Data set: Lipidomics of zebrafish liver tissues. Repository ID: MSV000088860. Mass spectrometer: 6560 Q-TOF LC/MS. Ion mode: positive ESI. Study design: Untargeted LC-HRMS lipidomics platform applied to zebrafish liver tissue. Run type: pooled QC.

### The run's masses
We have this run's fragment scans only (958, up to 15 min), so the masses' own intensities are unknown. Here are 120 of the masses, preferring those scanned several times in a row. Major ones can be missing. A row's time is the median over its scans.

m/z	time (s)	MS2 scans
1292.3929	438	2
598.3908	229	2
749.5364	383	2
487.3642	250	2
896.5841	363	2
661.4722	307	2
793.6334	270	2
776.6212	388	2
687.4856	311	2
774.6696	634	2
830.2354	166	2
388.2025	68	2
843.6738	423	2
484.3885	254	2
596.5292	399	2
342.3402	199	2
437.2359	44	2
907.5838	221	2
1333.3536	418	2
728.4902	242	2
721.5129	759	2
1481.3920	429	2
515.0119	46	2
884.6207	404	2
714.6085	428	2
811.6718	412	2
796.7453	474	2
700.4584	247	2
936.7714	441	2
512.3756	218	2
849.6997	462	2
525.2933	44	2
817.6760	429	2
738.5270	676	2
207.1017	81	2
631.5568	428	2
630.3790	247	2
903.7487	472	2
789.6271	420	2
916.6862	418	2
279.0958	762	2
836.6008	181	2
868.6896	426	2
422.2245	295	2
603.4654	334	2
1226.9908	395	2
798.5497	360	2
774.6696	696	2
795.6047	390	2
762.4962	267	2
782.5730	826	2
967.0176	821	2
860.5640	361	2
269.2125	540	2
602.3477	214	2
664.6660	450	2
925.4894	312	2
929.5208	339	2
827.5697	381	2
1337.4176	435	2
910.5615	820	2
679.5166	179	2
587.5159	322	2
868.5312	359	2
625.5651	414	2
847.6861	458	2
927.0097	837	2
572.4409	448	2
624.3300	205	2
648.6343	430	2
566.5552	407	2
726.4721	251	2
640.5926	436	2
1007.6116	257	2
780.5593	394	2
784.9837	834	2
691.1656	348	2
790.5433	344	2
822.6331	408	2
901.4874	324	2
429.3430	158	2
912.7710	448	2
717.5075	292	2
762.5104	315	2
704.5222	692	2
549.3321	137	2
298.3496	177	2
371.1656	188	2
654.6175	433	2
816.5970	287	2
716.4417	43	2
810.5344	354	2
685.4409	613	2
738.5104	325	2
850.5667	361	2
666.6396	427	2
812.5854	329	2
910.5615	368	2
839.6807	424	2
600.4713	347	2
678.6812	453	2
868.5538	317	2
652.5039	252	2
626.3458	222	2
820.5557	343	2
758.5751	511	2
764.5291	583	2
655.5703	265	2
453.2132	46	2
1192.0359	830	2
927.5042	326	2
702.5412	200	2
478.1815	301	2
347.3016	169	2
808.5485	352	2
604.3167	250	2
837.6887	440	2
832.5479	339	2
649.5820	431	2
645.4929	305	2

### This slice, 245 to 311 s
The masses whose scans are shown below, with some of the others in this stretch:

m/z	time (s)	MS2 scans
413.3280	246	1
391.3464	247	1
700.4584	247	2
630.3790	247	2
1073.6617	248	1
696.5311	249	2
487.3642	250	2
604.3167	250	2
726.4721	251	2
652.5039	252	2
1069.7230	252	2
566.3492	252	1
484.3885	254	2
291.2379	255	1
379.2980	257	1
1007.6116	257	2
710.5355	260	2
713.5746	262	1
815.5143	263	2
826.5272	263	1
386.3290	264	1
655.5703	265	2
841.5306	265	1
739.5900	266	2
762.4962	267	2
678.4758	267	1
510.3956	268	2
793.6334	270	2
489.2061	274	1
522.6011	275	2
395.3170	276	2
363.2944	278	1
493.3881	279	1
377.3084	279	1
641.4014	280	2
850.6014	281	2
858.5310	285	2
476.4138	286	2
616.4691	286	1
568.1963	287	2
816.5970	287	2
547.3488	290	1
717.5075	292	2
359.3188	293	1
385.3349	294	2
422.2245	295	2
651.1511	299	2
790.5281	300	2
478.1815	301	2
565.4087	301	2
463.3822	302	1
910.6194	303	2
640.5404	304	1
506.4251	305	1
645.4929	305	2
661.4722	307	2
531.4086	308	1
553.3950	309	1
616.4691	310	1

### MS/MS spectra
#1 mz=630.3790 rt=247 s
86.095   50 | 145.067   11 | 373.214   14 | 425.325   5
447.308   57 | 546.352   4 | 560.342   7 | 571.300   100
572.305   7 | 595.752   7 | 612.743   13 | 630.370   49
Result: Tentatively the lipid PC 22:1;O (C30H58NO9P, [M+Na]+). (p = 0.52).
Annotated peaks:
- 86.095: C5H12N+
- 373.214: C19H34O5P+
- 571.300: C27H49NaO9P+ (loss of C3H9N)
- 630.370: C30H58NNaO9P+ precursor

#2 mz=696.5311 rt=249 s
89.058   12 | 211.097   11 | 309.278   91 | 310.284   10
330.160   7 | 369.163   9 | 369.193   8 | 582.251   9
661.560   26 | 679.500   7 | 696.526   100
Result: Tentatively CCCCCCCCC=CCCCCCCCC(=O)OCCOCCOCCOCCOCCOCCOCCOCCOCCO or a related isomer (C36H70O11, [M+NH4]+). (p = 0.63).
Annotated peaks:
- 211.097: C11H15O4+
- 309.278: C20H37O2+
- 679.500: C36H71O11+ (loss of NH3)
- 696.526: C36H74NO11+ precursor

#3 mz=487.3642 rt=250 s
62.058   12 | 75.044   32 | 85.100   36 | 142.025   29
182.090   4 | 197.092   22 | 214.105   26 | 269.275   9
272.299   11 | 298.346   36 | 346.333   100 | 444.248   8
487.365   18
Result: Tentative composition C25H52NaO7+. This ion alone may not settle the call. Much of the strong signal is not assigned to this ion.

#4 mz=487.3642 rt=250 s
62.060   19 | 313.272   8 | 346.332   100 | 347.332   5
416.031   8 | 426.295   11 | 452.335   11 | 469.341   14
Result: Composition C25H52NaO7+; not identified further. This ion alone may not settle the call.

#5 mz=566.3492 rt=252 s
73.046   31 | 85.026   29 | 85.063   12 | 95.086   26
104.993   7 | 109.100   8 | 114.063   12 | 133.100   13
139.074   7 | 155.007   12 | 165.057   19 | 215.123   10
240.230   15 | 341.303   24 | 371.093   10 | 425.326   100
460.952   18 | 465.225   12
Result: Neutral losses: C2H8NO4P to 425.326. Fragments with one fitting formula: 133.100 C10H13+, 95.086 C7H11+.

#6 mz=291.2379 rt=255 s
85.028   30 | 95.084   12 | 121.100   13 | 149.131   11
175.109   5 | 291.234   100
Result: Fragments with one fitting formula: 85.028 C4H5O2+.

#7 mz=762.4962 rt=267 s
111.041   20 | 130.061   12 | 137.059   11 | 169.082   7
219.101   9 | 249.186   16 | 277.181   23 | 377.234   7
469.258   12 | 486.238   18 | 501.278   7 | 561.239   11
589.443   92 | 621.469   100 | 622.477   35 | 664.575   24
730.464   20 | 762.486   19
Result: Tentative composition C39H73NO11P+. (p = 0.57).
Annotated peaks:
- 137.059: C8H9O2+
- 219.101: C13H15O3+
- 277.181: C17H25O3+
- 377.234: C22H33O5+
- 486.238: C24H39O8P+•
- 589.443: C36H61O6+
- 621.469: C37H65O7+
- 622.477: C33H69NO7P+
- 730.464: C38H69NO10P+ (loss of CH4O)
- 762.486: C39H73NO11P+ precursor

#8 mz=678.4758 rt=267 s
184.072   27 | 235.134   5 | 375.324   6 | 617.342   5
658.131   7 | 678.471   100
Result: Tentative composition C35H69NO9P+. (p = 0.64).
Annotated peaks:
- 184.072: C5H15NO4P+
- 235.134: C14H19O3+
- 375.324: C25H43O2+
- 678.471: C35H69NO9P+ precursor

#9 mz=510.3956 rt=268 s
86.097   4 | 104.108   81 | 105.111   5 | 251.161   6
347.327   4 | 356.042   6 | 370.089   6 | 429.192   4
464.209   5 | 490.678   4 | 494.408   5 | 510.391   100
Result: Likely formula C26H56NO6P ([M+H]+, ion C26H57NO6P+). (p = 0.84).
Annotated peaks:
- 104.108: C5H14NO+
- 510.391: C26H57NO6P+ precursor

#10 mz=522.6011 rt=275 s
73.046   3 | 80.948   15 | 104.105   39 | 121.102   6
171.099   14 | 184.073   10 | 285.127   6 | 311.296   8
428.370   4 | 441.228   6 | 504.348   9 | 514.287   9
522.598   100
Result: Tentative composition C36H76N+.

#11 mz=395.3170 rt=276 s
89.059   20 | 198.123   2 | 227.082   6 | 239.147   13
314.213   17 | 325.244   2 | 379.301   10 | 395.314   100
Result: Tentatively 2-(2-hydroxyethoxy)ethyl octadecanoate, CCCCCCCCCCCCCCCCCC(=O)OCCOCCO or a related isomer (C22H44O4, [M+Na]+).

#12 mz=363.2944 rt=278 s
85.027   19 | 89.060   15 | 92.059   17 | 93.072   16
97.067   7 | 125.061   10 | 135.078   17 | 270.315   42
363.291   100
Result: Fragments with one fitting formula: 125.061 C7H9O2+, 89.060 C4H9O2+. Possible markers: 89.060 (polyethylene glycol unit).

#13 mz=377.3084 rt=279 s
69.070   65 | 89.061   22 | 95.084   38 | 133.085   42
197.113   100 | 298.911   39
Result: Tentative composition C24H41O3+. This ion alone may not settle the call.

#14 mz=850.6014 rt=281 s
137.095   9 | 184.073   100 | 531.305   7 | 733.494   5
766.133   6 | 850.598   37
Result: Likely formula C48H84NO9P ([M+H]+, ion C48H85NO9P+). (p = 0.79). Class: Glycerophospholipids.
Annotated peaks:
- 137.095: C9H13O+
- 184.073: C5H15NO4P+
- 531.305: C27H48O8P+
- 733.494: C46H70O5P+
- 850.598: C48H85NO9P+ precursor

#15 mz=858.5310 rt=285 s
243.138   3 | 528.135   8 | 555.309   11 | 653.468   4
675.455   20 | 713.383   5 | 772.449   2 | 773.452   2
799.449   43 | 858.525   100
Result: Tentative composition C46H78NNaO10P+. (p = 0.61).
Annotated peaks:
- 243.138: C16H19O2+
- 555.309: C29H48O8P+
- 772.449: C41H68NNaO9P+ (loss of C5H10O)
- 799.449: C43H69NaO10P+ (loss of C3H9N)
- 858.525: C46H78NNaO10P+ precursor
Ranked candidates for C46H78NO10P [M+Na]+:
- CCCc1oc(CCCCCCCCC(=O)OCC(COP(=O)([O-])OCC[N+](C)(C)C)OC(=O)CCCC=CCC=CCC=CCC=CCCCCCO)c(C)c1C: 0.08
- CCCc1oc(CCCCCCCCC(=O)OC(COC(=O)CCCC=CCC=CCC=CCC=CCC(O)CCC)COP(=O)([O-])OCC[N+](C)(C)C)c(C)c1C: 0.04
- CCCc1oc(CCCCCCCCC(=O)OC(COC(=O)CCCC=CCC=CCC=CCC=CCCCCCO)COP(=O)([O-])OCC[N+](C)(C)C)c(C)c1C: 0.04
- CCCc1oc(CCCCCCCCC(=O)OC(COC(=O)CCCC=CCC=CCC=CCC=CCCC(O)CC)COP(=O)([O-])OCC[N+](C)(C)C)c(C)c1C: 0.04
- CCCc1oc(CCCCCCCCC(=O)OCC(COP(=O)([O-])OCC[N+](C)(C)C)OC(=O)CCCC=CCC=CCC=CCC=CCCC(O)CC)c(C)c1C: 0.04
- other: 0.76

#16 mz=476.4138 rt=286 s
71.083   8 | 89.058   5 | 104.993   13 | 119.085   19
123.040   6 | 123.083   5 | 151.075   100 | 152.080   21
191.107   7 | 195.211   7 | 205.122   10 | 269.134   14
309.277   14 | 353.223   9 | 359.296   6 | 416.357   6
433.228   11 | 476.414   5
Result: Tentative composition C30H54NO3+. (p = 0.68).
Annotated peaks:
- 119.085: C9H11+
- 151.075: C9H11O2+
- 191.107: C12H15O2+
- 195.211: C14H27+
- 205.122: C13H17O2+
- 309.277: C20H37O2+
- 359.296: C24H39O2+
- 476.414: C30H54NO3+ precursor

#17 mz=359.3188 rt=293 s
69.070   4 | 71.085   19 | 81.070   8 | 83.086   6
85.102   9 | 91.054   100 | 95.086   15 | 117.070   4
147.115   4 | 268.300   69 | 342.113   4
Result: Tentatively the lipid MG 18:0 (C21H42O4, [M+H]+). (p = 0.56).
Annotated peaks:
- 69.070: C5H9+
- 71.085: C5H11+
- 81.070: C6H9+
- 83.086: C6H11+
- 91.054: C7H7+
- 95.086: C7H11+
- 117.070: C9H9+

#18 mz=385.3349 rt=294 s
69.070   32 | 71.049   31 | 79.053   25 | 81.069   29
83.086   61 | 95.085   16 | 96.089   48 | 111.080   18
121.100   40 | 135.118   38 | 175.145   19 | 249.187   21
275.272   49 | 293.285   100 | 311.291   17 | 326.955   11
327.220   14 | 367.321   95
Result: Tentatively the lipid MG 20:1 (C23H44O4, [M+H]+). (p = 0.58).
Annotated peaks:
- 69.070: C5H9+
- 71.049: C4H7O+
- 81.069: C6H9+
- 83.086: C6H11+
- 95.085: C7H11+
- 111.080: C7H11O+
- 121.100: C9H13+
- 275.272: C20H35+
- 293.285: C20H37O+ (loss of C3H8O3)
- 367.321: C23H43O3+ (loss of H2O)

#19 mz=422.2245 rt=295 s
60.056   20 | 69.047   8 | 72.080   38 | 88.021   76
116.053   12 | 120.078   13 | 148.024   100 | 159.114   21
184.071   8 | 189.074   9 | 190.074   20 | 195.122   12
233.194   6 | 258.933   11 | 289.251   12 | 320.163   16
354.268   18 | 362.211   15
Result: Formula candidates: C19H36NO7S+ 0.13. Fragments with one fitting formula: 72.080 C4H10N+.

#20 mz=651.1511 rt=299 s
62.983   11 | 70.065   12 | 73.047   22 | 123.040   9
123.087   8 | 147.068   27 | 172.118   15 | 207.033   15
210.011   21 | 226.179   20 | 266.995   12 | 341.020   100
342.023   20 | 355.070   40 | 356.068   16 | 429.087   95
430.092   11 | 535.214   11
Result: Likely siloxane background ion. (p = 0.95)

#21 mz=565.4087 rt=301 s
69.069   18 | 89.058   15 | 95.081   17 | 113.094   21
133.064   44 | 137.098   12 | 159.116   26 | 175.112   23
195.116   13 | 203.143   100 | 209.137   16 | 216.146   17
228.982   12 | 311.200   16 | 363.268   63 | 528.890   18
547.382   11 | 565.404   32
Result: [M+H]+ of C40H52O2; best candidate, uncertain: Canthaxanthin (Euglenanone), CC(C=CC=C(C)C=CC1=C(C)C(=O)CCC1(C)C)=CC=CC=C(C)C=CC=C(C)C=CC1=C(C)C(=O)CCC1(C)C. (p = 0.56).
Annotated peaks:
- 133.064: C9H9O+
- 159.116: C12H15+
- 175.112: C12H15O+
- 195.116: C15H15+
- 203.143: C14H19O+
- 311.200: C21H27O2+
- 363.268: C26H35O+
- 565.404: C40H53O2+ precursor
Ranked candidates for C40H52O2 [M+H]+:
- Canthaxanthin (Euglenanone), CC(C=CC=C(C)C=CC1=C(C)C(=O)CCC1(C)C)=CC=CC=C(C)C=CC=C(C)C=CC1=C(C)C(=O)CCC1(C)C: 0.56
- e,e-carotene-3,3'-dione, CC(C=CC=C(C)C=CC1C(C)=CC(=O)CC1(C)C)=CC=CC=C(C)C=CC=C(C)C=CC1C(C)=CC(=O)CC1(C)C: 0.06
- other: 0.38

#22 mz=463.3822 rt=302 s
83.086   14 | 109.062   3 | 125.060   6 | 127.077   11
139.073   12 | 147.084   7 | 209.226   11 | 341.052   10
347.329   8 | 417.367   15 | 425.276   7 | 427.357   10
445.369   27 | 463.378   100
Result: Tentative composition C29H51O4+. (p = 0.68).
Annotated peaks:
- 83.086: C6H11+
- 125.060: C7H9O2+
- 209.226: C15H29+
- 347.329: C24H43O+
- 427.357: C29H47O2+ (loss of 2 H2O)
- 445.369: C29H49O3+ (loss of H2O)
- 463.378: C29H51O4+ precursor

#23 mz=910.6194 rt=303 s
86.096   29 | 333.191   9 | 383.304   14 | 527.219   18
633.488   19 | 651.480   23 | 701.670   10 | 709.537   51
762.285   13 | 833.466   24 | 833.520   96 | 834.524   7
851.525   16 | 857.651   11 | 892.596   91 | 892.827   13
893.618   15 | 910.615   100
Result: Neutral losses: H2O to 892.596. Fragments with one fitting formula: 86.096 C5H12N+. Possible markers: 86.096 (leucine or isoleucine immonium).

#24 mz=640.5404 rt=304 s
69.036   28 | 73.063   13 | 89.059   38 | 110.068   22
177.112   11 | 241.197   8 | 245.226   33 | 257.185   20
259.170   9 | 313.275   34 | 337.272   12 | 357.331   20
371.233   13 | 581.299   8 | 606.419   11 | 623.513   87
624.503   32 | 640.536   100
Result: Tentative composition C34H74NO9+. (p = 0.70).
Annotated peaks:
- 245.226: C18H29+
- 259.170: C17H23O2+
- 313.275: C19H37O3+
- 337.272: C21H37O3+
- 623.513: C34H71O9+ (loss of NH3)
- 624.503: C33H70NO9+ (loss of CH4)
- 640.536: C34H74NO9+ precursor

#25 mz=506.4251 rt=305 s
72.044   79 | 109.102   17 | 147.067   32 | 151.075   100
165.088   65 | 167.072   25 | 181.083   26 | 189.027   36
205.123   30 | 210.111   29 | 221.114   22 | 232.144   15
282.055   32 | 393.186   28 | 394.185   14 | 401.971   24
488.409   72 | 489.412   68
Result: Tentative composition C31H56NO4+. (p = 0.57).
Annotated peaks:
- 72.044: C3H6NO+
- 147.067: C9H9NO+•
- 151.075: C9H11O2+
- 167.072: C12H9N+•
- 205.123: C13H17O2+
- 210.111: C11H16NO3+
- 488.409: C31H54NO3+ (loss of H2O)

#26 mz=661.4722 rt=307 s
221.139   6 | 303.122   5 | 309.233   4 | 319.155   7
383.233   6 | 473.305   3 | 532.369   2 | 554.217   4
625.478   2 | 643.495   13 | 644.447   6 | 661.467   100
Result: Tentative composition C34H70KO9+. This ion alone may not settle the call.

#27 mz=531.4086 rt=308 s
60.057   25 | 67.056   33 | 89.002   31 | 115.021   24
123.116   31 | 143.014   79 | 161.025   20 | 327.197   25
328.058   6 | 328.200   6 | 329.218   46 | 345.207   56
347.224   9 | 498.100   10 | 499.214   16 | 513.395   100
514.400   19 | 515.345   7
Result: Tentative composition C33H55O5+.

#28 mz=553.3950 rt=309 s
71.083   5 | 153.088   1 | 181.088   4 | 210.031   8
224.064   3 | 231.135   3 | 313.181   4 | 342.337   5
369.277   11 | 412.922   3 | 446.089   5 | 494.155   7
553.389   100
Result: Tentative composition C33H54NaO5+. This ion alone may not settle the call.

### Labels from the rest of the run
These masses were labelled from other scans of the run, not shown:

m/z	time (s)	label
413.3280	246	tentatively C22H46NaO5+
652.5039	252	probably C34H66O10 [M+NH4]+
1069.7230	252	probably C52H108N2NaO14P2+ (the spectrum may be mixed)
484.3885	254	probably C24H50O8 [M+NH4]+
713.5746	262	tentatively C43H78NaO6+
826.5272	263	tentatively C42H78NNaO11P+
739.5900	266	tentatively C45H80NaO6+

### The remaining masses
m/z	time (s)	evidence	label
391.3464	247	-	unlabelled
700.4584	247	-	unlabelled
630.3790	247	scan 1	tentatively PC 22:1;O, C30H58NO9P [M+Na]+
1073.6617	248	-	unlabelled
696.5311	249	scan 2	tentatively CCCCCCCCC=CCCCCCCCC(=O)OCCOCCOCCOCCOCCOCCOCCOCCOCCO or an isomer, C36H70O11 [M+NH4]+, usually a lab contaminant
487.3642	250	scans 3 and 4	tentatively C25H52NaO7+ (the spectrum may be mixed)
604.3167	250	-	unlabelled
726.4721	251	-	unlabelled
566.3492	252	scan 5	unlabelled
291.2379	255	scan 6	unlabelled
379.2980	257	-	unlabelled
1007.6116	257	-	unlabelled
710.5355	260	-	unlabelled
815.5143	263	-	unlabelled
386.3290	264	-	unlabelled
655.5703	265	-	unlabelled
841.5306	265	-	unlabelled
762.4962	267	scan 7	tentatively C39H73NO11P+
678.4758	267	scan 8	tentatively C35H69NO9P+
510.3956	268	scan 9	probably C26H56NO6P [M+H]+
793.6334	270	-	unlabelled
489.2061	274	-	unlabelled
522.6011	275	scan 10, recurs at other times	tentatively C36H76N+ (perhaps background, or a peak's tail)
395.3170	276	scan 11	tentatively 2-(2-hydroxyethoxy)ethyl octadecanoate or an isomer, C22H44O4 [M+Na]+, usually a lab contaminant
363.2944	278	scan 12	unlabelled
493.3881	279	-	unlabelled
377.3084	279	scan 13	tentatively C24H41O3+
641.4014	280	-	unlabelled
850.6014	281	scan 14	probably C48H84NO9P [M+H]+
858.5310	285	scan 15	tentatively C46H78NNaO10P+
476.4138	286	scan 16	tentatively C30H54NO3+
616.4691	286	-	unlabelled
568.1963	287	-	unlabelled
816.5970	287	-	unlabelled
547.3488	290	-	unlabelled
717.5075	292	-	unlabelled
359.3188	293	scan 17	tentatively MG 18:0, C21H42O4 [M+H]+
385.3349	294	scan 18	tentatively MG 20:1, C23H44O4 [M+H]+
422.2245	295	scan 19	unlabelled
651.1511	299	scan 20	probably a siloxane background ion
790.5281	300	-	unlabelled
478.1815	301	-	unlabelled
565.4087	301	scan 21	tentatively Canthaxanthin (Euglenanone), C40H52O2 [M+H]+
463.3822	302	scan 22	tentatively C29H51O4+
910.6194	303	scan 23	unlabelled
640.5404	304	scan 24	tentatively C34H74NO9+
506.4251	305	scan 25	tentatively C31H56NO4+
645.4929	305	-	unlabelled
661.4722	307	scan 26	tentatively C34H70KO9+
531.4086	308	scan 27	tentatively C33H55O5+
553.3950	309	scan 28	tentatively C33H54NaO5+
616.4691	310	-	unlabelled